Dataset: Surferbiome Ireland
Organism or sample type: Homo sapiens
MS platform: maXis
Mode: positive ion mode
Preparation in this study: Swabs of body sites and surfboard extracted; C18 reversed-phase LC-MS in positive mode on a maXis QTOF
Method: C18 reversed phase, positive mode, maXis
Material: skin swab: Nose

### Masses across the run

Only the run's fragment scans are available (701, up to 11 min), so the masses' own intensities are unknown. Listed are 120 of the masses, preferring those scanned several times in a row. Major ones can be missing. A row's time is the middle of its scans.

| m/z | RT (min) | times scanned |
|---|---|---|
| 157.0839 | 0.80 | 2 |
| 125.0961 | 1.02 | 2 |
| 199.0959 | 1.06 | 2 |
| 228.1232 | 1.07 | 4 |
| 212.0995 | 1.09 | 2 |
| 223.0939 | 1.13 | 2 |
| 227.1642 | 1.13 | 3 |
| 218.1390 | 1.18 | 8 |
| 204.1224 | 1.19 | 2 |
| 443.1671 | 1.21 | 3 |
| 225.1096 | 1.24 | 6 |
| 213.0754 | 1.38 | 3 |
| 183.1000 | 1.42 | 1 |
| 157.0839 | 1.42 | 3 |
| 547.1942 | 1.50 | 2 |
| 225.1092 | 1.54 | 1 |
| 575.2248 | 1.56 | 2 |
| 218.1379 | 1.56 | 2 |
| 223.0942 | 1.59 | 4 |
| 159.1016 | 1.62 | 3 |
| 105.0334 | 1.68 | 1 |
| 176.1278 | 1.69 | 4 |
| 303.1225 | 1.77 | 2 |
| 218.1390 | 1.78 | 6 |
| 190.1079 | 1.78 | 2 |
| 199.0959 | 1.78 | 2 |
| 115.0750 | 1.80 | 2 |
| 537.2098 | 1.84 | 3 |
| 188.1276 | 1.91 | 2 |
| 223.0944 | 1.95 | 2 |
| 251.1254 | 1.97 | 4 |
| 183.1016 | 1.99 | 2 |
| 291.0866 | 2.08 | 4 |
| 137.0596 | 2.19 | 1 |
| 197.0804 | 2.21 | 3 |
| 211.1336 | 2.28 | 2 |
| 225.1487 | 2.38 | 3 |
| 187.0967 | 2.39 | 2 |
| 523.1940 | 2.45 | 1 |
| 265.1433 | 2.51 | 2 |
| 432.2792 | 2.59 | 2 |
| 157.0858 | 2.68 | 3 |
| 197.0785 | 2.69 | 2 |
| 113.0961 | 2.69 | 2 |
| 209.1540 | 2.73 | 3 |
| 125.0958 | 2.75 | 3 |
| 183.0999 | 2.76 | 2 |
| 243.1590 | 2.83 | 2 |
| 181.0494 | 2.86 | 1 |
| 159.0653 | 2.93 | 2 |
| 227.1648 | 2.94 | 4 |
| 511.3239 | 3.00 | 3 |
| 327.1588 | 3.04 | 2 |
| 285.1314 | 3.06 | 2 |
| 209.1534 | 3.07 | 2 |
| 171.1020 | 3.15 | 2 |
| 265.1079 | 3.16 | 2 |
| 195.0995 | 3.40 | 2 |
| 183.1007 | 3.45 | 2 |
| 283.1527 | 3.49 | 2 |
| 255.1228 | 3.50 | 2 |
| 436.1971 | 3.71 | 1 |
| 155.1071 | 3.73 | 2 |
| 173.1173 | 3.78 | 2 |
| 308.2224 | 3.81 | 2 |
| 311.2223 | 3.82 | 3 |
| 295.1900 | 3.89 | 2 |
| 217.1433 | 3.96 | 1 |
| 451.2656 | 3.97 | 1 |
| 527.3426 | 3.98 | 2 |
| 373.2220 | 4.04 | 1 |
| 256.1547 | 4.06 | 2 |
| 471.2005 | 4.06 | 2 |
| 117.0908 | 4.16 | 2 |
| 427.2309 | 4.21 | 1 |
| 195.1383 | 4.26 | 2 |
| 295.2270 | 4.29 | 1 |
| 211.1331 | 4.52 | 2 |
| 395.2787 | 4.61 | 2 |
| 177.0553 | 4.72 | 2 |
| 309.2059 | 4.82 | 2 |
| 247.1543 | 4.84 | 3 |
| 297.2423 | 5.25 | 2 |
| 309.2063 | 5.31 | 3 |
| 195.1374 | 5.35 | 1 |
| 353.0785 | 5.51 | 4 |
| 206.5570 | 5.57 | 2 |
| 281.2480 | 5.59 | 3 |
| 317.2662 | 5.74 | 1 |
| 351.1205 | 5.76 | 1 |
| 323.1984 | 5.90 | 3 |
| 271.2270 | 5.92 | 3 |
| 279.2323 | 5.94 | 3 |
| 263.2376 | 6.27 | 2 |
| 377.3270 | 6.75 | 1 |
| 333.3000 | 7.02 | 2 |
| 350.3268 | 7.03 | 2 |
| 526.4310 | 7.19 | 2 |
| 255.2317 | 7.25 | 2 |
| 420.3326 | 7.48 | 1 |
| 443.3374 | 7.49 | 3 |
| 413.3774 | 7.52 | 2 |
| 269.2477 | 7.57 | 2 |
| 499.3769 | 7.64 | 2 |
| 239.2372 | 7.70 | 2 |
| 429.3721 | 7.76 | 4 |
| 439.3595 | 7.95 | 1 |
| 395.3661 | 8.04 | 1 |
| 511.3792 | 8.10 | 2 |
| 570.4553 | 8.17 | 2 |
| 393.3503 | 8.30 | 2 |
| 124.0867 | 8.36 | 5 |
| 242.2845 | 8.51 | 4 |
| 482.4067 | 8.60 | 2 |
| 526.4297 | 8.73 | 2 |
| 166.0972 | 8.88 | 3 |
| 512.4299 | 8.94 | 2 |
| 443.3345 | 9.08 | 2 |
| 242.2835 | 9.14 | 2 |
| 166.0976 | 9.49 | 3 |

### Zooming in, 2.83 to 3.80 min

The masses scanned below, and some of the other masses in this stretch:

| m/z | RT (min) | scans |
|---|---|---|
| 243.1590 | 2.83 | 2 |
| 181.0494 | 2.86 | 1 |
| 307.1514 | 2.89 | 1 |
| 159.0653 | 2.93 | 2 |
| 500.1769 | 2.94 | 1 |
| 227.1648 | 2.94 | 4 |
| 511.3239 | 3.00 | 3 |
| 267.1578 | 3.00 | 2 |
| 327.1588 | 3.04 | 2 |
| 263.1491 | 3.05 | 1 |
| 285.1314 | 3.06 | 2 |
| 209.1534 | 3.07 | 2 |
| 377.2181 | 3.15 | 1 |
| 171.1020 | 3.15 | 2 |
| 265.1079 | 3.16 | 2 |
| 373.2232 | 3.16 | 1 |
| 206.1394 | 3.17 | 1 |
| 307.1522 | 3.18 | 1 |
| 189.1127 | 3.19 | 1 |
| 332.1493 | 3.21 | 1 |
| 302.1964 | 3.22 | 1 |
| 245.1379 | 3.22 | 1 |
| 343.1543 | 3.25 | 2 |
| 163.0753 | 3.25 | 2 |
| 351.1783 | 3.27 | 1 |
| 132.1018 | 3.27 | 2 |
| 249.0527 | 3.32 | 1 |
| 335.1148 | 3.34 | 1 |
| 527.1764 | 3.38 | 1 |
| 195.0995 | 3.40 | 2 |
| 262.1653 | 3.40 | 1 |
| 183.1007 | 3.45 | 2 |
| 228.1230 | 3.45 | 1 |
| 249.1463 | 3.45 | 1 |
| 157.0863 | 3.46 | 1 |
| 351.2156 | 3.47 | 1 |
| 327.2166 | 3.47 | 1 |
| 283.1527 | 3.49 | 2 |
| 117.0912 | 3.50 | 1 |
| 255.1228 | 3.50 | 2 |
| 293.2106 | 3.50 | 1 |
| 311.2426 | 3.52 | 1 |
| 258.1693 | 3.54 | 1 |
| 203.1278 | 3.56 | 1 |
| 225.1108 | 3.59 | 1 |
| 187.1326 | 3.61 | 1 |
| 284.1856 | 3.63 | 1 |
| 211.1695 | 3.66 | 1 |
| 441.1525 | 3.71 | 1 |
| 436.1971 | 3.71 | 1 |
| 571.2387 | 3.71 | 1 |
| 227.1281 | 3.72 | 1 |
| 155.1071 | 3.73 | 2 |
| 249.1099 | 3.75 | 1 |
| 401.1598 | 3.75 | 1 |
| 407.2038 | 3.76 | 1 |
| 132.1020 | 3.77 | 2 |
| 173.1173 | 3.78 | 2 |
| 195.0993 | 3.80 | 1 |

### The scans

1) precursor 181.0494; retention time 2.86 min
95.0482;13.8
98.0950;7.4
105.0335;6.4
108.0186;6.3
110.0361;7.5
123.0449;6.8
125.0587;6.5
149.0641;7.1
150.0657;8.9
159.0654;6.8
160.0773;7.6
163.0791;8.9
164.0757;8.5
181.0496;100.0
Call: Ion formula probably C9H9O4+.

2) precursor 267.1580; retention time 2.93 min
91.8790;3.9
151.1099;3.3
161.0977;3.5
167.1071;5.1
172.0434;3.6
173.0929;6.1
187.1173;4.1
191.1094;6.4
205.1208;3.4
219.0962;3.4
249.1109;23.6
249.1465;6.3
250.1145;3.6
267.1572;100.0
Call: Ion formula probably C15H23O4+. A better scan would help confirm this.

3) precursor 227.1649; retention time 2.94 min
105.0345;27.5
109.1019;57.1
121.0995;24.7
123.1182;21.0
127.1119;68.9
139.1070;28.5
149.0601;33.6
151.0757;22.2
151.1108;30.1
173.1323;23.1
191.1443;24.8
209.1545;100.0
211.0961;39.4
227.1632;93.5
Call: The ion is C13H23O3+.

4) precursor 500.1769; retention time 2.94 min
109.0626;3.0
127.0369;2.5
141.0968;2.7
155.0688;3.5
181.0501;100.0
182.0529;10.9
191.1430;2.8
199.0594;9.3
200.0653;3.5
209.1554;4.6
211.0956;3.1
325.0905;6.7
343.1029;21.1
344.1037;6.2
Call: C22H30NO12+; most likely C22H26O12 as [M+NH4]+. No structure assigned. (p = 0.96). Class: Tannins.
Assigned peaks: 181.0501 C9H9O4+; 199.0594 C9H11O5+; 325.0905 C15H17O8+; 343.1029 C15H19O9+
Possible structures for C22H26O12 [M+NH4]+ (probability): 4-Hydroxy-2-methoxyphenol 1-O-(6-O-syringoyl)glucoside, COc1cc(O)ccc1OC1OC(COC(=O)c2cc(OC)c(O)c(OC)c2)C(O)C(O)C1O: 0.23; COc1cc(OC2OC(COC(=O)c3cc(OC)c(O)c(OC)c3)C(O)C(O)C2O)ccc1O: 0.12; other: 0.65

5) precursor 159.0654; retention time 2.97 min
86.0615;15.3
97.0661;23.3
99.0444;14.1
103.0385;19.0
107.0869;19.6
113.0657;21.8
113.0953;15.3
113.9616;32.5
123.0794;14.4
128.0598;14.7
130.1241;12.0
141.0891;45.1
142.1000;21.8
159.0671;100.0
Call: Neutral losses: C2H4O2 to 99.0444. Small ions: 103.0385 C4H7O3+, 99.0444 C5H7O2+. Formula: undetermined. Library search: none.

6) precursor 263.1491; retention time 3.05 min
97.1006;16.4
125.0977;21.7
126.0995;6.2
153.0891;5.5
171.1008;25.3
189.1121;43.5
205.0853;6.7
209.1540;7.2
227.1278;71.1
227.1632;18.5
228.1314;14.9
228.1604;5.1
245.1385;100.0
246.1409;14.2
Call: The ion is C12H23O6+. Another ion of the same compound would help confirm this. (p = 0.91).
Assigned peaks: 97.1006 C7H13+; 171.1008 C9H15O3+ loss of C3H8O3; 189.1121 C9H17O4+ loss of C3H6O2; 227.1278 C12H19O4+ loss of 2 H2O; 245.1385 C12H21O5+ loss of H2O

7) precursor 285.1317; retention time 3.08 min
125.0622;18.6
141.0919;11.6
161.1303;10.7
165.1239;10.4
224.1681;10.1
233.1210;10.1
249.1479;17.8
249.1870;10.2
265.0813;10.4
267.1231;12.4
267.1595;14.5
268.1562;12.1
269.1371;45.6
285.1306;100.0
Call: Ion formula probably C12H22NaO6+. A better scan would help confirm this.

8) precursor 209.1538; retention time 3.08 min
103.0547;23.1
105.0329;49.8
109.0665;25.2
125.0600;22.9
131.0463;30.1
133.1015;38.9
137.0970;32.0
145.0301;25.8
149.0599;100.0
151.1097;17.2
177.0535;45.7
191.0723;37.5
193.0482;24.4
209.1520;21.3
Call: Ion formula probably C13H21O2+.

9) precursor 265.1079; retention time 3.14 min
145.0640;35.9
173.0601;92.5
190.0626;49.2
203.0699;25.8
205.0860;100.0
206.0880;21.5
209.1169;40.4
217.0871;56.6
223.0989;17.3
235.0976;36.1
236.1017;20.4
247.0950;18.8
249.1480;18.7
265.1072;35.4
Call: The ion is C14H17O5+. (p = 1.00).
Assigned peaks: 145.0640 C10H9O+; 173.0601 C11H9O2+ loss of C3H8O3; 190.0626 C11H10O3+•; 203.0699 C12H11O3+ loss of C2H6O2; 205.0860 C12H13O3+ loss of C2H4O2; 209.1169 C12H17O3+ loss of C2O2; 217.0871 C13H13O3+ loss of CH4O2; 235.0976 C13H15O4+ loss of CH2O; 247.0950 C14H15O4+ loss of H2O; 265.1072 C14H17O5+ (precursor)

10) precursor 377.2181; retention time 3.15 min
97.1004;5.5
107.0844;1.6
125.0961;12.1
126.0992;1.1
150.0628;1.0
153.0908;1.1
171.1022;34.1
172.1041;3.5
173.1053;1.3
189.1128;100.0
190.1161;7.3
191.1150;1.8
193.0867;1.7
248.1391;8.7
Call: The ion is C18H33O8+. (p = 1.00). Class: Fatty Acyls.
Assigned peaks: 97.1004 C7H13+; 125.0961 C8H13O+; 171.1022 C9H15O3+; 189.1128 C9H17O4+

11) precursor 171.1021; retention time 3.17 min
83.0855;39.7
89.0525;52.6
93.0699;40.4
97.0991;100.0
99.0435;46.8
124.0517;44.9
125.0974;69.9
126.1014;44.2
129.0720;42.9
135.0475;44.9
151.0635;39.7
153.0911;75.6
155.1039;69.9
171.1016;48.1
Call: C9H15O3+; most likely C9H14O3 as [M+H]+. No structure assigned. Some main peaks are unassigned, so the spectrum may be mixed.

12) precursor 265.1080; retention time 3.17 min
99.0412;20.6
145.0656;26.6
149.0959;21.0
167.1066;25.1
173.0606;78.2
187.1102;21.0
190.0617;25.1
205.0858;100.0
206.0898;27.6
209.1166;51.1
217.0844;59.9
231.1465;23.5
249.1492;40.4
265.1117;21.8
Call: The ion is C14H17O5+.

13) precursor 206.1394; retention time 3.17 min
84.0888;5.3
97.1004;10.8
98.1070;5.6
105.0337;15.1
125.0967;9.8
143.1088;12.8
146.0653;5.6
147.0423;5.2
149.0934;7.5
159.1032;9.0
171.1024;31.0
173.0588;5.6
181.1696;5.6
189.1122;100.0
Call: The ion is C9H20NO4+. (p = 0.99).
Assigned peaks: 97.1004 C7H13+; 105.0337 C7H5O+; 125.0967 C8H13O+; 171.1024 C9H15O3+ loss of H2O + NH3; 189.1122 C9H17O4+ loss of NH3

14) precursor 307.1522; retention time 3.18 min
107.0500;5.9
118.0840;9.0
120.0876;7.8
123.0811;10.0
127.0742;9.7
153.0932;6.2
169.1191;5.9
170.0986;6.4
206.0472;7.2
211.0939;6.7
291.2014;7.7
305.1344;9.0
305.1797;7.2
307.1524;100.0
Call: Ion formula probably C15H24NaO5+.

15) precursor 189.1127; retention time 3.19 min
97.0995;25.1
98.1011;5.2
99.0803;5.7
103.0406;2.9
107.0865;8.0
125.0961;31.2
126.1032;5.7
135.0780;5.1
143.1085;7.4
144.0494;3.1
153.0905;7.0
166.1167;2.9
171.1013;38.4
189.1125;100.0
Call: [M+H]+ of C9H16O4; best candidate, uncertain: Azelaic acid, O=C(O)CCCCCCCC(=O)O. (p = 0.64). Class: Fatty Acyls. A better scan would help confirm this.
Assigned peaks: 99.0803 C6H11O+ loss of C3H6O3; 107.0865 C8H11+; 125.0961 C8H13O+ loss of CH2O2 + H2O; 153.0905 C9H13O2+ loss of 2 H2O; 171.1013 C9H15O3+ loss of H2O; 189.1125 C9H17O4+ (precursor)
Possible structures for C9H16O4 [M+H]+ (probability): Azelaic acid, O=C(O)CCCCCCCC(=O)O: 0.64; other: 0.36

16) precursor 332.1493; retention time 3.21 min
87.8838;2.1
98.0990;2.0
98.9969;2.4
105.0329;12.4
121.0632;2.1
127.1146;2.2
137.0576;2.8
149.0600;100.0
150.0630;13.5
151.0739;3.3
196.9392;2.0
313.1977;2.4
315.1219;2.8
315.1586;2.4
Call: The ion is C18H22NO5+. A better scan would help confirm this. (p = 0.96).
Assigned peaks: 105.0329 C7H5O+; 149.0600 C9H9O2+

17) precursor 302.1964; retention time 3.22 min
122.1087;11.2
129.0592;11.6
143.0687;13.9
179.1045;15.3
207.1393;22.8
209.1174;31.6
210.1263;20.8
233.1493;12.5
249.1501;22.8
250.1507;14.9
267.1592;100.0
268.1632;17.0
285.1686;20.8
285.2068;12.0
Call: The ion is C15H28NO5+. (p = 0.99).
Assigned peaks: 207.1393 C13H19O2+; 209.1174 C12H17O3+; 210.1263 C12H18O3+•; 249.1501 C15H21O3+ loss of 2 H2O + NH3; 267.1592 C15H23O4+ loss of H2O + NH3; 285.1686 C15H25O5+ loss of NH3
Possible structures for C15H24O5 [M+NH4]+ (probability): Dihydroartemisinin, CC1CCC2C(C)C(O)OC3OC4(C)CCC1C32OO4: 0.24; CC1CCC2C(C)(O)COC3OC4(C)CCC1C32OO4: 0.10; CC1CCC2C(C)C(O)OC3OCC4(C)CC1C32OO4: 0.03; other: 0.63

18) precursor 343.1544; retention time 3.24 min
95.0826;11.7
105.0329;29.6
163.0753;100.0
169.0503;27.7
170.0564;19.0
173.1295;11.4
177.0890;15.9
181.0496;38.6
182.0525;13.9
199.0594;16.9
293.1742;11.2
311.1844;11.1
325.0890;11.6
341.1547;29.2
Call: C20H23O5+; most likely C20H22O5 as [M+H]+. No structure assigned. (p = 0.83).
Assigned peaks: 105.0329 C7H5O+; 163.0753 C10H11O2+; 169.0503 C8H9O4+; 170.0564 C8H10O4+•; 181.0496 C9H9O4+; 199.0594 C9H11O5+
Possible structures for C20H22O5 [M+H]+ (probability): Di(propylene glycol) dibenzoate, CC(COCC(C)OC(=O)c1ccccc1)OC(=O)c1ccccc1: 0.41; 3-(3-benzoyloxypropoxy)propyl benzoate, O=C(OCCCOCCCOC(=O)c1ccccc1)c1ccccc1: 0.12; 2-(2-benzoyloxypropoxy)propyl benzoate, CC(COC(=O)c1ccccc1)OCC(C)OC(=O)c1ccccc1: 0.07; other: 0.40

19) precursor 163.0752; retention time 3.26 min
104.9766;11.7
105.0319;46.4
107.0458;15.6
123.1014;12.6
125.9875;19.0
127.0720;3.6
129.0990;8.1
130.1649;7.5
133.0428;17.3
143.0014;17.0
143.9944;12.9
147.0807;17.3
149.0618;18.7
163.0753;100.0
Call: The ion is C10H11O2+. A better scan would help confirm this. Some main peaks are unassigned, so the spectrum may be mixed.

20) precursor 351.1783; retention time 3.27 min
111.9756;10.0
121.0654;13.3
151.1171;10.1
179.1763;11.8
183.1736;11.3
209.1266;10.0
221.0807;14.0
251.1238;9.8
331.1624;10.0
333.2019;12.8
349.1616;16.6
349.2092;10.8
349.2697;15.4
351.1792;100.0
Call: Ion formula probably C17H28NaO6+. The call may need more than this one scan.

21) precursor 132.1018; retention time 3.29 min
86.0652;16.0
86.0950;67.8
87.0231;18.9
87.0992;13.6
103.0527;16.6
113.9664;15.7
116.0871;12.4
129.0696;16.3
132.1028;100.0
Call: The ion is C6H14NO2+.

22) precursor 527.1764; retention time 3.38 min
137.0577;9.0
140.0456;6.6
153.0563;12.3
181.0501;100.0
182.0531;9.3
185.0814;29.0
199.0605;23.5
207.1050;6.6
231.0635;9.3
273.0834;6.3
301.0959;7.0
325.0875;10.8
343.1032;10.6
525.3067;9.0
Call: C24H31O13+; most likely C24H30O13 as [M+H]+. No structure assigned. (p = 0.83).
Assigned peaks: 181.0501 C9H9O4+; 185.0814 C9H13O4+; 199.0605 C9H11O5+; 273.0834 C8H17O10+; 343.1032 C15H19O9+
Possible structures for C24H30O13 [M+H]+ (probability): COc1cc(C(=O)OCC2OC(Oc3cc(OC)c(OC)c(OC)c3)C(O)C(O)C2O)cc(OC)c1O: 0.20; other: 0.80

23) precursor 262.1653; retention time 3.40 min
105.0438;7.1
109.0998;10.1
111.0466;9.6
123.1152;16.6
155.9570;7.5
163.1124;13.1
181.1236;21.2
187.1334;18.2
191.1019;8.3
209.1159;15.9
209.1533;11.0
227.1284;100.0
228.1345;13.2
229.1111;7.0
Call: Ion formula probably C12H24NO5+. (p = 0.73).
Assigned peaks: 163.1124 C11H15O+; 187.1334 C10H19O3+ loss of C2H5NO2; 209.1159 C12H17O3+ loss of 2 H2O + NH3; 227.1284 C12H19O4+ loss of H2O + NH3

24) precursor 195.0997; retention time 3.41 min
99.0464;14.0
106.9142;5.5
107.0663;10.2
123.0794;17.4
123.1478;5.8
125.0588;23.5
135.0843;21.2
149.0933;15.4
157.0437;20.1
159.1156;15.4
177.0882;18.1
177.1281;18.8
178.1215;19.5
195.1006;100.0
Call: The ion is C9H16NaO3+. Another ion of the same compound would help confirm this.

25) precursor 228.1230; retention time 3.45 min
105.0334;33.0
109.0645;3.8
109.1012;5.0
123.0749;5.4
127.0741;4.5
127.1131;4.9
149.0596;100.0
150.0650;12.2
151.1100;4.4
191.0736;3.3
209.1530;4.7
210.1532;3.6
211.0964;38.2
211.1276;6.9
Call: C11H18NO4+; most likely C11H14O4 as [M+NH4]+. No structure assigned. (p = 0.95). Class: Benzene and substituted derivatives.
Assigned peaks: 105.0334 C7H5O+; 109.1012 C8H13+; 149.0596 C9H9O2+; 211.0964 C11H15O4+ loss of NH3
Possible structures for C11H14O4 [M+NH4]+ (probability): 2-(2-Hydroxyethoxy)ethyl benzoate, O=C(OCCOCCO)c1ccccc1: 0.52; other: 0.48

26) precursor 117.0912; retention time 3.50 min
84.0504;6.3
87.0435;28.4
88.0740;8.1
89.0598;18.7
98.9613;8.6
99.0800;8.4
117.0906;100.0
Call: C6H13O2+; most likely C6H12O2 as [M+H]+. No structure assigned. (p = 0.93).
Assigned peaks: 87.0435 C4H7O2+ loss of C2H6; 89.0598 C4H9O2+ loss of C2H4; 99.0800 C6H11O+ loss of H2O; 117.0906 C6H13O2+ (precursor)
Possible structures for C6H12O2 [M+H]+ (probability): hexanoate, CCCCCC(=O)O: 0.07; 2,2-dimethylbutyric acid, CCC(C)(C)C(=O)O: 0.07; CCC(C)CC(=O)O: 0.07; 2-Methylvaleric Acid, CCCC(C)C(=O)O: 0.07; 2-ethylbutyric acid, CCC(CC)C(=O)O: 0.06; other: 0.66

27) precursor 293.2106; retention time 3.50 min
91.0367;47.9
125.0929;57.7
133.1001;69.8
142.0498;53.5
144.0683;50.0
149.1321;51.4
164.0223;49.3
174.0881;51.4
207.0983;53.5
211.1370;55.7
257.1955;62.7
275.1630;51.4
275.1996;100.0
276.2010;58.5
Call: The ion is C18H29O3+. A better scan would help confirm this. Some main peaks are unassigned, so the spectrum may be mixed.

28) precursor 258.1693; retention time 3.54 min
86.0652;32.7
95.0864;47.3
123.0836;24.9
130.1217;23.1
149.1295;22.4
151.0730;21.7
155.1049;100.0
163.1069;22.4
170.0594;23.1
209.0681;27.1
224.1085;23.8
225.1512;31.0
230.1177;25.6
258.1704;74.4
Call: Ion formula probably C13H24NO4+. A better scan would help confirm this. Some main peaks are unassigned, so the spectrum may be mixed.

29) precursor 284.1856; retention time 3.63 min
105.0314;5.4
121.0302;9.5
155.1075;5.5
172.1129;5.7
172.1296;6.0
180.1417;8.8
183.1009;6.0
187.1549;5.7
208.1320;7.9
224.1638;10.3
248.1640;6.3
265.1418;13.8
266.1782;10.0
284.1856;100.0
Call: Ion formula probably C15H26NO4+.

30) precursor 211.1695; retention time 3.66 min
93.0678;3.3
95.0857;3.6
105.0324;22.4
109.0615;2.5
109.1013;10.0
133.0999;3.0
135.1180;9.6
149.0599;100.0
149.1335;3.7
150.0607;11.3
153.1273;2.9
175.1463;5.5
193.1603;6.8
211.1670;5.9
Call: The ion is C13H23O2+. A better scan would help confirm this. Some main peaks are unassigned, so the spectrum may be mixed.

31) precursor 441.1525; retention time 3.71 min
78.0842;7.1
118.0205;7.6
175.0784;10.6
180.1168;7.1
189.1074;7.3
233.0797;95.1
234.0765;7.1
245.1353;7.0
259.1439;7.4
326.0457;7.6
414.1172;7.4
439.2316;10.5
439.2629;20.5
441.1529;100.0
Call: The ion is C22H26NaO8+. (p = 0.91)

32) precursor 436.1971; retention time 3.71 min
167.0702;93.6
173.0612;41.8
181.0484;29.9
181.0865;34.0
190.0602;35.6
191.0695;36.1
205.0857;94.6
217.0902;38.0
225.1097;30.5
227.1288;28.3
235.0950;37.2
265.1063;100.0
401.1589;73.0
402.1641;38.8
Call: Ion formula probably C22H30NO8+. (p = 0.85).
Assigned peaks: 167.0702 C9H11O3+; 181.0484 C9H9O4+; 181.0865 C10H13O3+; 191.0695 C11H11O3+; 205.0857 C12H13O3+; 227.1288 C12H19O4+; 235.0950 C13H15O4+; 265.1063 C14H17O5+; 401.1589 C22H25O7+ loss of H2O + NH3

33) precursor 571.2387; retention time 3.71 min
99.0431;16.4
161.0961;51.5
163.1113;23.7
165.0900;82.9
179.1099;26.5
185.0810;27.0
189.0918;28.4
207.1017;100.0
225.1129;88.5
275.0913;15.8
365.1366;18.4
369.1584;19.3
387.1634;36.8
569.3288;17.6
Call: C27H39O13+; most likely C27H38O13 as [M+H]+. No structure assigned. (p = 0.84). Class: Saccharolipids.
Assigned peaks: 99.0431 C5H7O2+; 161.0961 C11H13O+; 163.1113 C11H15O+; 165.0900 C10H13O2+; 185.0810 C9H13O4+; 189.0918 C12H13O2+; 207.1017 C12H15O3+; 225.1129 C12H17O4+; 275.0913 C15H15O5+; 387.1634 C18H27O9+

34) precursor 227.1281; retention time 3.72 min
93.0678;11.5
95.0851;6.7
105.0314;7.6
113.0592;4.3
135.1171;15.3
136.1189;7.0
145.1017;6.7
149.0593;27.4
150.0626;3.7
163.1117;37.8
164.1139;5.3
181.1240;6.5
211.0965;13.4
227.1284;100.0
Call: C12H19O4+; most likely C12H18O4 as [M+H]+. No structure assigned. (p = 0.86).
Assigned peaks: 95.0851 C7H11+; 113.0592 C6H9O2+; 135.1171 C10H15+ loss of C2H4O4; 145.1017 C11H13+; 149.0593 C9H9O2+; 163.1117 C11H15O+ loss of CH2O2 + H2O; 211.0965 C11H15O4+ loss of CH4; 227.1284 C12H19O4+ (precursor)

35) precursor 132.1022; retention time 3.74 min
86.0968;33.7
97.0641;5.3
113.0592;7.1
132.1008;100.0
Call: C6H14NO2+; most likely C6H13NO2 as [M+H]+. No structure assigned. (p = 0.97). Class: Carboxylic acids and derivatives.
Assigned peaks: 86.0968 C5H12N+ loss of CH2O2; 97.0641 C6H9O+ loss of H2O + NH3; 132.1008 C6H14NO2+ (precursor)
Possible structures for C6H13NO2 [M+H]+ (probability): Isoleucine, CCC(C)C(N)C(=O)O: 0.26; Leucine, CC(C)CC(N)C(=O)O: 0.05; other: 0.69

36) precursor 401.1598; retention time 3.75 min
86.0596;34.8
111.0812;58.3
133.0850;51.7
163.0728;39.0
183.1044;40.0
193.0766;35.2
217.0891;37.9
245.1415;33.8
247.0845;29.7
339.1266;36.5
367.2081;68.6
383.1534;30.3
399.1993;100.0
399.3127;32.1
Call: Ion formula probably C22H25O7+. A better scan would help confirm this. Some main peaks are unassigned, so the spectrum may be mixed.

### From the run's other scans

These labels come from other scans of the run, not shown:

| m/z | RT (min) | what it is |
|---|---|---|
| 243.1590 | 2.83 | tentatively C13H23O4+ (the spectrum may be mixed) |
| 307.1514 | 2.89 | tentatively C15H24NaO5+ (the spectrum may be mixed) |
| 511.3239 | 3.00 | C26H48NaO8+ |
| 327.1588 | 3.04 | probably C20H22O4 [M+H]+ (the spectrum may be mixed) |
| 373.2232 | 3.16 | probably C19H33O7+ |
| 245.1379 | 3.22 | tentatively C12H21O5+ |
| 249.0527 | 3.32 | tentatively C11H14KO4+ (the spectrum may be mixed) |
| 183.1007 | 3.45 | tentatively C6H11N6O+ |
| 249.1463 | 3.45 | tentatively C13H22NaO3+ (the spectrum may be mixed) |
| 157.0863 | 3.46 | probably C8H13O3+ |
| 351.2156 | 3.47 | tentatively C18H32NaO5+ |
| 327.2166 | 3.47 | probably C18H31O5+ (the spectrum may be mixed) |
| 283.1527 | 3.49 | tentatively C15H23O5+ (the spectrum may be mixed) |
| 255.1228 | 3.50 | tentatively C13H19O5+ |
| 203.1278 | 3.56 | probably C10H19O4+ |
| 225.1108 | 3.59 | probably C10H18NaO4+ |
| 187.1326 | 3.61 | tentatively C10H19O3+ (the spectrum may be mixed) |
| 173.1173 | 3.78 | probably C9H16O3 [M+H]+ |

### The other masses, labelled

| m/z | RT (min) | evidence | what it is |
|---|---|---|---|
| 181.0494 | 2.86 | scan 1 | tentatively C9H9O4+ |
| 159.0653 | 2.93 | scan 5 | unassigned |
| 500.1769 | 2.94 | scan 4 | probably C22H26O12 [M+NH4]+ |
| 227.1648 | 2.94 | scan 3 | probably C13H23O3+ |
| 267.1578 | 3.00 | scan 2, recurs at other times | tentatively C15H23O4+ (perhaps background, or a peak's tail) |
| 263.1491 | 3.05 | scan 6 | probably C12H23O6+ |
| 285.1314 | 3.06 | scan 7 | tentatively C12H22NaO6+ |
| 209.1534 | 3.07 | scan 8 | tentatively C13H21O2+ |
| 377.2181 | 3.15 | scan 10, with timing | probably [2M+H]+ of the molecule that gives 189.1127 (tentatively Azelaic acid) |
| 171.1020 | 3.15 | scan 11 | probably C9H14O3 [M+H]+ (the spectrum may be mixed) |
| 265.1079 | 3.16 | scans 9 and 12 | C14H17O5+ |
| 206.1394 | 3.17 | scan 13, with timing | probably [M+NH4]+ of the molecule that gives 189.1127 (tentatively Azelaic acid) |
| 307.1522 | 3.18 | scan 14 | tentatively C15H24NaO5+ |
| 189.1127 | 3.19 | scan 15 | tentatively Azelaic acid, C9H16O4 [M+H]+ |
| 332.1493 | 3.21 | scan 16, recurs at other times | probably C18H22NO5+ (perhaps background, or a peak's tail) |
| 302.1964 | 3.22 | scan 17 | C15H28NO5+ |
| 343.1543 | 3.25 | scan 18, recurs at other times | probably C20H22O5 [M+H]+ (perhaps background, or a peak's tail) |
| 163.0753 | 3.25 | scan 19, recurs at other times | probably C10H11O2+ (the spectrum may be mixed) (perhaps background, or a peak's tail) |
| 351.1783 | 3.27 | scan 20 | tentatively C17H28NaO6+ |
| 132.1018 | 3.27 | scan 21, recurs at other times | probably C6H14NO2+ (perhaps background, or a peak's tail) |
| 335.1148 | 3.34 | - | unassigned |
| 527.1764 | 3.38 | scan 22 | probably C24H30O13 [M+H]+ |
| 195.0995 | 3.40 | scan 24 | probably C9H16NaO3+ |
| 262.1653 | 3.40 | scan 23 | tentatively C12H24NO5+ |
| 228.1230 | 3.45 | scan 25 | probably C11H14O4 [M+NH4]+ |
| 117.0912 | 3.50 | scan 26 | probably C6H12O2 [M+H]+ |
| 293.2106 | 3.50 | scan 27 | probably C18H29O3+ (the spectrum may be mixed) |
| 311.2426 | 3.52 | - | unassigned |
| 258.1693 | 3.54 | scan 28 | tentatively C13H24NO4+ (the spectrum may be mixed) |
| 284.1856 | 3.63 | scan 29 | tentatively C15H26NO4+ |
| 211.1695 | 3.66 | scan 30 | probably C13H23O2+ (the spectrum may be mixed) |
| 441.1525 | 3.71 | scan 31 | C22H26NaO8+ |
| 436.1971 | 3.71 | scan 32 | tentatively C22H30NO8+ |
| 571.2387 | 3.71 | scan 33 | probably C27H38O13 [M+H]+ |
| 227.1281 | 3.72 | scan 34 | probably C12H18O4 [M+H]+ |
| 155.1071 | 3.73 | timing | probably [M+H-H2O]+ of the molecule that gives 173.1173 (C9H16O3) |
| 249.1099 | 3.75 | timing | probably [M+Na]+ of the molecule that gives 227.1281 (C12H18O4) |
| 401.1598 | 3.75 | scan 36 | tentatively C22H25O7+ (the spectrum may be mixed) |
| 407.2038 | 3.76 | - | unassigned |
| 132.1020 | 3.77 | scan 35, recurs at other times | probably C6H13NO2 [M+H]+ (perhaps background, or a peak's tail) |
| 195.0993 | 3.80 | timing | probably [M+Na]+ of the molecule that gives 173.1173 (C9H16O3) |

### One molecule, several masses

- At 3.19 min, 3 masses probably come from one molecule, tentatively Azelaic acid (C9H16O4): 189.1127 [M+H]+, 206.1394 [M+NH4]+ and 377.2181 [2M+H]+.
- At 3.72 min, 2 masses probably come from one molecule, C12H18O4: 227.1281 [M+H]+ and 249.1099 [M+Na]+.
- At 3.78 min, 3 masses probably come from one molecule, C9H16O3: 173.1173 [M+H]+, 195.0993 [M+Na]+ and 155.1071 [M+H-H2O]+.